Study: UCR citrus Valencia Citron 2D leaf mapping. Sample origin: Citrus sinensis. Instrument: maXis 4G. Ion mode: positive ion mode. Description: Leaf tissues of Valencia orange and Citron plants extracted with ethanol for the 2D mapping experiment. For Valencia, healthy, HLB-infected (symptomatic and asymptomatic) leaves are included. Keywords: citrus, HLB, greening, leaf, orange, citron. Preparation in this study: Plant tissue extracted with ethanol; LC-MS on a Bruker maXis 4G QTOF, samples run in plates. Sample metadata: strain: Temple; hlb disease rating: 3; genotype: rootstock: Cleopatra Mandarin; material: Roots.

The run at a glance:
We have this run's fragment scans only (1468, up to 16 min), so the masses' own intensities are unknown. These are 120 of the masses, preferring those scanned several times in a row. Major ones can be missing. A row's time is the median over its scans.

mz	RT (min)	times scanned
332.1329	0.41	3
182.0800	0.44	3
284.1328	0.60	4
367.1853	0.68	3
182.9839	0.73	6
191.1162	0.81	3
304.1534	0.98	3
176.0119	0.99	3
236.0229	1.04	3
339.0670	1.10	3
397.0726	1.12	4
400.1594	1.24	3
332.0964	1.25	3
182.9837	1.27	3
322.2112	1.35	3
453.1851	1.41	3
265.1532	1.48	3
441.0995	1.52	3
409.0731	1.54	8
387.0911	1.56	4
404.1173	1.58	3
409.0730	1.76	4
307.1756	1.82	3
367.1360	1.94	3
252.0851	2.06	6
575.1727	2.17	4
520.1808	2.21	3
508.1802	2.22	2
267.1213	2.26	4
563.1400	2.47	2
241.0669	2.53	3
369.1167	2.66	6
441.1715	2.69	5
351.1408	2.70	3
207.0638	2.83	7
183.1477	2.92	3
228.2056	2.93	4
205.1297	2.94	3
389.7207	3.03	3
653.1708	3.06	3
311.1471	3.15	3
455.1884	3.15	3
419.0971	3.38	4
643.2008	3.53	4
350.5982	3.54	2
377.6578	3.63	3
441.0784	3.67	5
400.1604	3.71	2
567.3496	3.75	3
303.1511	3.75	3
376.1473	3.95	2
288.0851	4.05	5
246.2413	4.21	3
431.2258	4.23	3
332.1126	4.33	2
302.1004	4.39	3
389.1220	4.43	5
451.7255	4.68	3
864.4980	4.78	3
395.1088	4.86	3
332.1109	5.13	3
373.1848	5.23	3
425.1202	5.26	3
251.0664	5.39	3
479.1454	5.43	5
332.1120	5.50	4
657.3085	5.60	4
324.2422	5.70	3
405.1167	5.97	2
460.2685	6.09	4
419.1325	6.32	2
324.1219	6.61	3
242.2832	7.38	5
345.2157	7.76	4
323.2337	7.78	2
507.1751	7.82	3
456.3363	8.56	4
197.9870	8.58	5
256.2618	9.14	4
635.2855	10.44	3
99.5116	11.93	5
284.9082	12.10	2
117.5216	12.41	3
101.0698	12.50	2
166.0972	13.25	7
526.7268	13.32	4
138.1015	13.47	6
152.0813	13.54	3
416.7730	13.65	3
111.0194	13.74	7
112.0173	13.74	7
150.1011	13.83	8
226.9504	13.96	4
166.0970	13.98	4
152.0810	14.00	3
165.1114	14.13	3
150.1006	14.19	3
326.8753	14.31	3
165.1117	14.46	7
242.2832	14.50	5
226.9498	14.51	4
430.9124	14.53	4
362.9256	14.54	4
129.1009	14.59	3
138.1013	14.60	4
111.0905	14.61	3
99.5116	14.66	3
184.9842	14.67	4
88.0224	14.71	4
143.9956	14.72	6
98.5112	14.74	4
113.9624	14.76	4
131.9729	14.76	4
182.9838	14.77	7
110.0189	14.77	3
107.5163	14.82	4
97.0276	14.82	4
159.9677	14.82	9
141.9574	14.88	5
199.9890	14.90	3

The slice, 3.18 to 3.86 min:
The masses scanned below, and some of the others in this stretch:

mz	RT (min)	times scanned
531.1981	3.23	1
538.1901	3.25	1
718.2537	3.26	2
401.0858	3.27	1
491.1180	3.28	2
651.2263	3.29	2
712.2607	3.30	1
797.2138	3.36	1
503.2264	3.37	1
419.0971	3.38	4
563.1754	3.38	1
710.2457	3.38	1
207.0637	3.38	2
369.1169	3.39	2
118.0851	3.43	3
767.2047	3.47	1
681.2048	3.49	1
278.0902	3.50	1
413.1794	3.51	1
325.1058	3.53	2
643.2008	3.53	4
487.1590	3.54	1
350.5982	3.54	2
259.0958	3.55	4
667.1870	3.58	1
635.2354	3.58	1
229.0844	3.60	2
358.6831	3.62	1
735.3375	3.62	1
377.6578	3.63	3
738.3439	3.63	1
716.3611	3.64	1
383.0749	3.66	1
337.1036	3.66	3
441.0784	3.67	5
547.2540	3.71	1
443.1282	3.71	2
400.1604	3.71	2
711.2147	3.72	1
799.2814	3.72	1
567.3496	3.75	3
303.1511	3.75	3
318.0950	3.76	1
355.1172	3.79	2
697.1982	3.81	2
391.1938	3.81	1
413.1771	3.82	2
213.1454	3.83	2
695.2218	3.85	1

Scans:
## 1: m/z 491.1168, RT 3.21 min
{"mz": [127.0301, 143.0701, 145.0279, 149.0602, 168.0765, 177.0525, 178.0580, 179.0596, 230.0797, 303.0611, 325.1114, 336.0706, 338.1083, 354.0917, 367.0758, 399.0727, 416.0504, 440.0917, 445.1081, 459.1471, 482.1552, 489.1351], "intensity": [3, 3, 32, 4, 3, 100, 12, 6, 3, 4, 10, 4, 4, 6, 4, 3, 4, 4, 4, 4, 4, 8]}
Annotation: Ion formula C23H23O12+; adduct and structure open. A better scan would help confirm this. (p = 0.93).
Annotated peaks:
445.1081 C22H21O10+ (CH2O2 lost)
177.0525 C10H9O3+
145.0279 C9H5O2+

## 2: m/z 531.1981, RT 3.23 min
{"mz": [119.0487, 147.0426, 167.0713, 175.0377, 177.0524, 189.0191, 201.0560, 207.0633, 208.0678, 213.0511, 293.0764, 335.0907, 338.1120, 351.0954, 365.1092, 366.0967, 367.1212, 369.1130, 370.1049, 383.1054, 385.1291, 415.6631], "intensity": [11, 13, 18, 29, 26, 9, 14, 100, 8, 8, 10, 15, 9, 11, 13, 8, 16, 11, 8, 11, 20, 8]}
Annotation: Candidate ion formulas, none certain: C26H31N2O10+ 0.08.

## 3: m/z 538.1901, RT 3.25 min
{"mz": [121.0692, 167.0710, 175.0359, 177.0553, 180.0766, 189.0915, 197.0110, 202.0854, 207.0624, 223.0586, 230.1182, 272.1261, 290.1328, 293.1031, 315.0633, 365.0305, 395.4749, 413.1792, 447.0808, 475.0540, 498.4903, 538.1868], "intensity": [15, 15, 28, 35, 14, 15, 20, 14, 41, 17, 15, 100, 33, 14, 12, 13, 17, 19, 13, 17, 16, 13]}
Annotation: Tentative composition C25H32NO12+. A better scan would help confirm this. (p = 0.74).
Annotated peaks:
538.1868 C25H32NO12+ precursor
413.1792 C20H29O9+
272.1261 C16H18NO3+
223.0586 C11H11O5+
207.0624 C11H11O4+
202.0854 C12H12NO2+

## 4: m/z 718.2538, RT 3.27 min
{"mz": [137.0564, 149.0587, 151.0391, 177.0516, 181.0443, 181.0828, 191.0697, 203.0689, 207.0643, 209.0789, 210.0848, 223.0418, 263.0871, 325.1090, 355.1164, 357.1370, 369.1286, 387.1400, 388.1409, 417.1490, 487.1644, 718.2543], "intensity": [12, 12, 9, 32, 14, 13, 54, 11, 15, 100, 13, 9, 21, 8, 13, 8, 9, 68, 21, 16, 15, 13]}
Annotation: Candidate ion formulas, none certain: C29H45NNaO18+ 0.21.

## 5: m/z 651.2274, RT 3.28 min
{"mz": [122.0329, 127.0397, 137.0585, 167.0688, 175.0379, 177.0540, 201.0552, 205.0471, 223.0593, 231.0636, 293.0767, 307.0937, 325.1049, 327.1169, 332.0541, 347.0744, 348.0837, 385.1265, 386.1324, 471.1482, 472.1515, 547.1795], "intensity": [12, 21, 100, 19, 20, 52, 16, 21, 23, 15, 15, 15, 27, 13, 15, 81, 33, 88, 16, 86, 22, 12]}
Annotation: Tentative composition C31H39O15+. (p = 0.60).
Annotated peaks:
547.1795 C27H31O12+
471.1482 C21H27O12+
385.1265 C21H21O7+
347.0744 C17H15O8+
327.1169 C26H15+
325.1049 C19H17O5+
307.0937 C19H15O4+
293.0767 C18H13O4+
231.0636 C13H11O4+
223.0593 C11H11O5+
205.0471 C11H9O4+
177.0540 C10H9O3+
175.0379 C10H7O3+
167.0688 C9H11O3+
137.0585 C8H9O2+
Candidates for C31H38O15 [M+H]+, with the chance of each:
10% COc1cc(C2Oc3c(OC)cc(C=CC(=O)OCC4OC(OC(C)(C)C(=O)O)C(O)C(O)C4O)cc3C2CO)cc(OC)c1O (in silico)
90% none of these

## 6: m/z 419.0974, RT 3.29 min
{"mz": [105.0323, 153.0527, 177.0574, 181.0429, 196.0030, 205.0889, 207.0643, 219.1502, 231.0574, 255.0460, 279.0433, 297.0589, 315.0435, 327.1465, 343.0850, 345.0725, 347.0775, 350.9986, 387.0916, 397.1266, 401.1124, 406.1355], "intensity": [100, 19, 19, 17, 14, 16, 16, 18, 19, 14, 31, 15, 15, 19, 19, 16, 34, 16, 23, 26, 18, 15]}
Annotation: Ion formula C20H19O10+; adduct and structure open. A better scan would help confirm this. Some main peaks are unassigned, so the spectrum may be mixed.

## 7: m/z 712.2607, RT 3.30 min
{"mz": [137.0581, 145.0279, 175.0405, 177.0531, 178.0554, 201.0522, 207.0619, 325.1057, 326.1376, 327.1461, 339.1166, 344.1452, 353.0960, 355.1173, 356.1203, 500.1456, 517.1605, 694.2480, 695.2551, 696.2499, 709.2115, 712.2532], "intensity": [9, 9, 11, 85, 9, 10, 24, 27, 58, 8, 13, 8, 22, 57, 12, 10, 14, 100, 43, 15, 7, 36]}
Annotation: C36H42NO14+; most likely C36H41NO14 as [M+H]+. No structure assigned. (p = 0.87). Class: Cinnamic acids and derivatives.
Annotated peaks:
712.2532 C36H42NO14+ precursor
694.2480 C36H40NO13+ (H2O lost)
517.1605 C33H25O6+
344.1452 C19H22NO5+
339.1166 C27H15+
326.1376 C19H20NO4+
325.1057 C19H17O5+
207.0619 C11H11O4+
201.0522 C12H9O3+
177.0531 C10H9O3+
145.0279 C9H5O2+
137.0581 C8H9O2+

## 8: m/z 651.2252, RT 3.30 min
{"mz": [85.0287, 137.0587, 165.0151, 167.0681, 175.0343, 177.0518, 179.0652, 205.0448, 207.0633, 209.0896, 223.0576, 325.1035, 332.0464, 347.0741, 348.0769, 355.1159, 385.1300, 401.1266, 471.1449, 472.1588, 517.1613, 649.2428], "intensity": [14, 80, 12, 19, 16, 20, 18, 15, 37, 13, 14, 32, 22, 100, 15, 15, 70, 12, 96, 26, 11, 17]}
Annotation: Tentative composition C31H39O15+. (p = 0.60).
Annotated peaks:
471.1449 C21H27O12+
401.1266 C14H25O13+
385.1300 C14H25O12+
355.1159 C20H19O6+
347.0741 C17H15O8+
325.1035 C19H17O5+
223.0576 C11H11O5+
207.0633 C11H11O4+
177.0518 C10H9O3+
167.0681 C9H11O3+
137.0587 C8H9O2+
85.0287 C4H5O2+
Candidates for C31H38O15 [M+H]+, with the chance of each:
10% COc1cc(C2Oc3c(OC)cc(C=CC(=O)OCC4OC(OC(C)(C)C(=O)O)C(O)C(O)C4O)cc3C2CO)cc(OC)c1O (in silico)
90% none of these

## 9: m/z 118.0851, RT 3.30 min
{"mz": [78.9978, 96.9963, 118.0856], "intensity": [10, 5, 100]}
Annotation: Tentative composition C5H12NO2+.

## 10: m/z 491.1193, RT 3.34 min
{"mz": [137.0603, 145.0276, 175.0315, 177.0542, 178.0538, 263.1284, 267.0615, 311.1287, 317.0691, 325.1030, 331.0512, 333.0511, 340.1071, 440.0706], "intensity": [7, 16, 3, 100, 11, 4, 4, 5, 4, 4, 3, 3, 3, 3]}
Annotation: Tentative composition C23H23O12+. (p = 0.82).
Annotated peaks:
267.0615 C16H11O4+
177.0542 C10H9O3+
145.0276 C9H5O2+

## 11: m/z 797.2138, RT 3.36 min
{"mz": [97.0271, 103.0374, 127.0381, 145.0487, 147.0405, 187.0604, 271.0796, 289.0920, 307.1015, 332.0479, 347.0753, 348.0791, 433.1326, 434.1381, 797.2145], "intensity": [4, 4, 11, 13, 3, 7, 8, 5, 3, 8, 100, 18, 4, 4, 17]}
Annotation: C35H41O21+; most likely C35H40O21 as [M+H]+. No structure assigned. (p = 0.88).
Annotated peaks:
797.2145 C35H41O21+ precursor
347.0753 C17H15O8+
289.0920 C12H17O8+
271.0796 C12H15O7+
145.0487 C6H9O4+
127.0381 C6H7O3+
103.0374 C4H7O3+

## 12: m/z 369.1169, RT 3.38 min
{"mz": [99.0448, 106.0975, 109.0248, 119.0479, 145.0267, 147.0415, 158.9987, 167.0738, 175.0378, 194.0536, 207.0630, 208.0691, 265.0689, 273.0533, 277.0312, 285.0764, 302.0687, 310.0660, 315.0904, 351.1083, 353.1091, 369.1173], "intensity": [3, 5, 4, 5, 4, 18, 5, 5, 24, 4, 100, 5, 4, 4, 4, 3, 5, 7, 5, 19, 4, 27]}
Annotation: C17H21O9+; most likely C17H20O9 as [M+H]+. No structure assigned. (p = 0.84).
Annotated peaks:
369.1173 C17H21O9+ precursor
265.0689 C13H13O6+
207.0630 C11H11O4+
175.0378 C10H7O3+
147.0415 C9H7O2+
119.0479 C8H7O+

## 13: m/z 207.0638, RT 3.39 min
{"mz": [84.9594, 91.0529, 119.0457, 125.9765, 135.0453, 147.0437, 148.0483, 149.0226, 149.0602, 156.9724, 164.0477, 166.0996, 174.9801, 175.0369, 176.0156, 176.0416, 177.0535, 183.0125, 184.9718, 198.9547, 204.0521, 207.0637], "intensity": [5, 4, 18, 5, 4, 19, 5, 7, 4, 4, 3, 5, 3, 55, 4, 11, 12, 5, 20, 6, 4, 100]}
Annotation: [M+H-H2O]+ of C11H12O5; best candidate, uncertain: Sinapic acid, COc1cc(C=CC(=O)O)cc(OC)c1O. A better scan would help confirm this. (p = 0.55).
Annotated peaks:
207.0637 C11H11O4+ precursor
177.0535 C10H9O3+ (CH2O lost)
175.0369 C10H7O3+ (CH4O lost)
149.0226 C8H5O3+ (C3H6O lost)
147.0437 C9H7O2+ (C2H4O2 lost)
91.0529 C7H7+
Candidates for C11H12O5 [M+H-H2O]+, with the chance of each:
55% Sinapic acid, COc1cc(C=CC(=O)O)cc(OC)c1O
45% none of these

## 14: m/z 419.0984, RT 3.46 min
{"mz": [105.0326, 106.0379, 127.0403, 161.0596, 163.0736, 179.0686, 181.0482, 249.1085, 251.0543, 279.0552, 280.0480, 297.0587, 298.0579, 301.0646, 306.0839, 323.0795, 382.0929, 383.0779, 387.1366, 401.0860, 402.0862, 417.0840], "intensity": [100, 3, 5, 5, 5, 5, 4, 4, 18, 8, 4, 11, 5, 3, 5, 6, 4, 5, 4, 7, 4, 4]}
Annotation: Tentative composition C20H19O10+. A better scan would help confirm this. (p = 0.79).
Annotated peaks:
401.0860 C20H17O9+ (H2O lost)
297.0587 C13H13O8+
251.0543 C12H11O6+
181.0482 C9H9O4+
179.0686 C10H11O3+
163.0736 C10H11O2+
161.0596 C10H9O2+
105.0326 C7H5O+

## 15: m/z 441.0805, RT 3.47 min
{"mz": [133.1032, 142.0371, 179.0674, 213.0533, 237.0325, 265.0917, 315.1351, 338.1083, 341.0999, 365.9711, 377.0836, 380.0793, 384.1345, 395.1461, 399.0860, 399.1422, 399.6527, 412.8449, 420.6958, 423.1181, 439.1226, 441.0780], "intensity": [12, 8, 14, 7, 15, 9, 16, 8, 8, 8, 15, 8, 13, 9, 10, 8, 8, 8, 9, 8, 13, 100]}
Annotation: Tentative composition C20H18NaO10+. This ion alone may not settle the call.

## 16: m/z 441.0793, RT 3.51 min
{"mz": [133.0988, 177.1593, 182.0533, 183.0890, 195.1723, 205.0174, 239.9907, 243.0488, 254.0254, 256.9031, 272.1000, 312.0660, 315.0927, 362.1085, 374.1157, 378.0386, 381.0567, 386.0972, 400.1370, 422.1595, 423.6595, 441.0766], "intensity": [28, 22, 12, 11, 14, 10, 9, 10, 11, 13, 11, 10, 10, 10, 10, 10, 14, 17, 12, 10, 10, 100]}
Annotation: Tentative composition C20H18NaO10+. This ion alone may not settle the call.

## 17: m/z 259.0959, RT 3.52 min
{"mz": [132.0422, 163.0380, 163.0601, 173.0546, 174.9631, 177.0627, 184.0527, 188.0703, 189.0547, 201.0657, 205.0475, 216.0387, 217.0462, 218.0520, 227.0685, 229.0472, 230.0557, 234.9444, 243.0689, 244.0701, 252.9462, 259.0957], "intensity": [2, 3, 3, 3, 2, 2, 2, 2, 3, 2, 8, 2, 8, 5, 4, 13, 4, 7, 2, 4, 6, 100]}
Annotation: Ion formula C15H15O4+; adduct and structure open.

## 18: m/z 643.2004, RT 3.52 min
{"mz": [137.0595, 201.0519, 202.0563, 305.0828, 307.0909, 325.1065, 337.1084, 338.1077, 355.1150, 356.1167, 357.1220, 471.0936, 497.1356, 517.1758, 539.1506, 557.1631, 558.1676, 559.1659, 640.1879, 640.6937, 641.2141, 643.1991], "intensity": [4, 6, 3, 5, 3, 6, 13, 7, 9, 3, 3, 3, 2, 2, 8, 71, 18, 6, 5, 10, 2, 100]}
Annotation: Tentatively COc1cc(C2Oc3c(OC)cc(C=CC(=O)OCC4OC(OC(C)(C)C(=O)O)C(O)C(O)C4O)cc3C2CO)ccc1O or a related isomer (C30H36O14, [M+Na]+). (p = 0.60). Class: 2-arylbenzofuran flavonoids.
Annotated peaks:
643.1991 C30H36NaO14+ precursor
137.0595 C8H9O2+

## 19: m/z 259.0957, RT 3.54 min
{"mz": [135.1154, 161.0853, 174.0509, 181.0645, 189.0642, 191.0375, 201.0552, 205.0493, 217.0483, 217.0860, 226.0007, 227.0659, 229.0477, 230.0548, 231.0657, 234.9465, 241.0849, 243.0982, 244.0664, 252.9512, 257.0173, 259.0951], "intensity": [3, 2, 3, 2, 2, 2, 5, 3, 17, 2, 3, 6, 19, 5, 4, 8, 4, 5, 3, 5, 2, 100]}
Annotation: Ion formula C15H15O4+; adduct and structure open.

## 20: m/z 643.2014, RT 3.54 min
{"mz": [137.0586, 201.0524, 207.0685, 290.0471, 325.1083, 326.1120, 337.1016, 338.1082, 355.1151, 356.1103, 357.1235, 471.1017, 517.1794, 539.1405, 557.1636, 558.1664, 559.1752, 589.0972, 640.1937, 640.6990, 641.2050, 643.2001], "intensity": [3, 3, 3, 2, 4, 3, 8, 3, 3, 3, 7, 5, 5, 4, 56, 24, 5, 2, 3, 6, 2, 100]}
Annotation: Tentatively COc1cc(C2Oc3c(OC)cc(C=CC(=O)OCC4OC(OC(C)(C)C(=O)O)C(O)C(O)C4O)cc3C2CO)ccc1O or a related isomer (C30H36O14, [M+Na]+). (p = 0.59). Class: 2-arylbenzofuran flavonoids.
Annotated peaks:
643.2001 C30H36NaO14+ precursor
517.1794 C28H30NaO8+
471.1017 C27H19O8+
137.0586 C8H9O2+

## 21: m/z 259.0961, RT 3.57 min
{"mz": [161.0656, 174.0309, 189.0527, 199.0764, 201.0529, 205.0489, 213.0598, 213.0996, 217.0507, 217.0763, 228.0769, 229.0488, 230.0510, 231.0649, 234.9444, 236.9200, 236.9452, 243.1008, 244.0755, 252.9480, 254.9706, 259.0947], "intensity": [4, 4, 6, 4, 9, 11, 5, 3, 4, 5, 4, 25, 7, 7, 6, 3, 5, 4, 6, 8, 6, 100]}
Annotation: Ion formula C15H15O4+; adduct and structure open.

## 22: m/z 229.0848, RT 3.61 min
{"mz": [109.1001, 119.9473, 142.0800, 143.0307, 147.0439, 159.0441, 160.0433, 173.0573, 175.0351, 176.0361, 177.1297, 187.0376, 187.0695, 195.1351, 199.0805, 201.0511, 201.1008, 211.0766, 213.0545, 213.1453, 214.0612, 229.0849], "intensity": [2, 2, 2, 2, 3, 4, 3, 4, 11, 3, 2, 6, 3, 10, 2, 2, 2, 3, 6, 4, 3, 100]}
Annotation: Tentative composition C14H13O3+.

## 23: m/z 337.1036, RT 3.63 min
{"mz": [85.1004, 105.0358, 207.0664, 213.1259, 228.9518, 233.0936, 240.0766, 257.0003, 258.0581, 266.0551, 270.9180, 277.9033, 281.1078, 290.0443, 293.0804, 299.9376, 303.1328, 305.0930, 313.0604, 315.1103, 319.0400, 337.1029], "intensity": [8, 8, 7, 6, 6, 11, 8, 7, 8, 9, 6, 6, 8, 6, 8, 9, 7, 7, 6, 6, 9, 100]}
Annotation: Tentative composition C20H17O5+. A better scan would help confirm this.

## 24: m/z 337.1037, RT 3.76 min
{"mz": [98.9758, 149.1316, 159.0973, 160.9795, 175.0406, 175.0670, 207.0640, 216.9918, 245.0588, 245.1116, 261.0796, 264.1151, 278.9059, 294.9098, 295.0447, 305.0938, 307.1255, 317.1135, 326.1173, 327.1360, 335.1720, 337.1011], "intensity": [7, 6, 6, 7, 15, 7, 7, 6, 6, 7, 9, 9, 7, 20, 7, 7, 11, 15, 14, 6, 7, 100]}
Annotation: Tentative composition C20H17O5+. A better scan would help confirm this.

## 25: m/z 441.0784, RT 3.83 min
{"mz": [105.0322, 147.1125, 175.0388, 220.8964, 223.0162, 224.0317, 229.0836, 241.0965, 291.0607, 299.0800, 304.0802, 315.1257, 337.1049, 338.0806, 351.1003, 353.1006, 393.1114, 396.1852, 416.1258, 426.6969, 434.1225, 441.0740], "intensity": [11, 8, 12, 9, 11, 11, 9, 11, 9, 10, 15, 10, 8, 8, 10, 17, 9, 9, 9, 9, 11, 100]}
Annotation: Tentative composition C20H18NaO10+. This ion alone may not settle the call.

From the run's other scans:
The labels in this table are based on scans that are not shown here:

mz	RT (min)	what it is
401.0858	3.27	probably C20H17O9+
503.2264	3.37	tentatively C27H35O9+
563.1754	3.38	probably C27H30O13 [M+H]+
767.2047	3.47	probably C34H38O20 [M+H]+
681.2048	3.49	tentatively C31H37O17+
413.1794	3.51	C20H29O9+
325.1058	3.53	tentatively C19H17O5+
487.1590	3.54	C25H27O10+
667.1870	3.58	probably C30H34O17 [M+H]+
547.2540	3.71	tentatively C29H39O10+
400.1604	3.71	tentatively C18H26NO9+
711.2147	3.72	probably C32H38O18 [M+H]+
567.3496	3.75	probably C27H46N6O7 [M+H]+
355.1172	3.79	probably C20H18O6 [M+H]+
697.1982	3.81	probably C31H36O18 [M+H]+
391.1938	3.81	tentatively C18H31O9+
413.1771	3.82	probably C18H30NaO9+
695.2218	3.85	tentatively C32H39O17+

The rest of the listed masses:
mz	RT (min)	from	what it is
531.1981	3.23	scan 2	unassigned
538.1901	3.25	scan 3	tentatively C25H32NO12+
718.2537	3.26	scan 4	unassigned
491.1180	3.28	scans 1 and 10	probably C23H23O12+
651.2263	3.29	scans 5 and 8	tentatively C31H39O15+
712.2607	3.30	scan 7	probably C36H41NO14 [M+H]+
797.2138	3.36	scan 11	probably C35H40O21 [M+H]+
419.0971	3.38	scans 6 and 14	probably C20H19O10+ (the spectrum may be mixed)
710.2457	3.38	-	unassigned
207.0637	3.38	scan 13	tentatively Sinapic acid, C11H12O5 [M+H-H2O]+
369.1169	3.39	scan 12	probably C17H20O9 [M+H]+
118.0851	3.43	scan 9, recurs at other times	tentatively C5H12NO2+ (perhaps background, or a peak's tail)
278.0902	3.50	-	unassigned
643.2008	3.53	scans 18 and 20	tentatively COc1cc(C2Oc3c(OC)cc(C=CC(=O)OCC4OC(OC(C)(C)C(=O)O)C(O)C(O)C4O)cc3C2CO)ccc1O or an isomer, C30H36O14 [M+Na]+
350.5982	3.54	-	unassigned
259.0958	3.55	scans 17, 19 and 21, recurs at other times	probably C15H15O4+ (perhaps background, or a peak's tail)
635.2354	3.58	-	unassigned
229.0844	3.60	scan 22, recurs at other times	tentatively C14H13O3+ (perhaps background, or a peak's tail)
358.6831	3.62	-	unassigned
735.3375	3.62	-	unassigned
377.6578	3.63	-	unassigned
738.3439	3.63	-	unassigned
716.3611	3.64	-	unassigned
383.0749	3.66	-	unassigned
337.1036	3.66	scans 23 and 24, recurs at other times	tentatively C20H17O5+ (perhaps background, or a peak's tail)
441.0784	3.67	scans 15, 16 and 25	tentatively C20H18NaO10+
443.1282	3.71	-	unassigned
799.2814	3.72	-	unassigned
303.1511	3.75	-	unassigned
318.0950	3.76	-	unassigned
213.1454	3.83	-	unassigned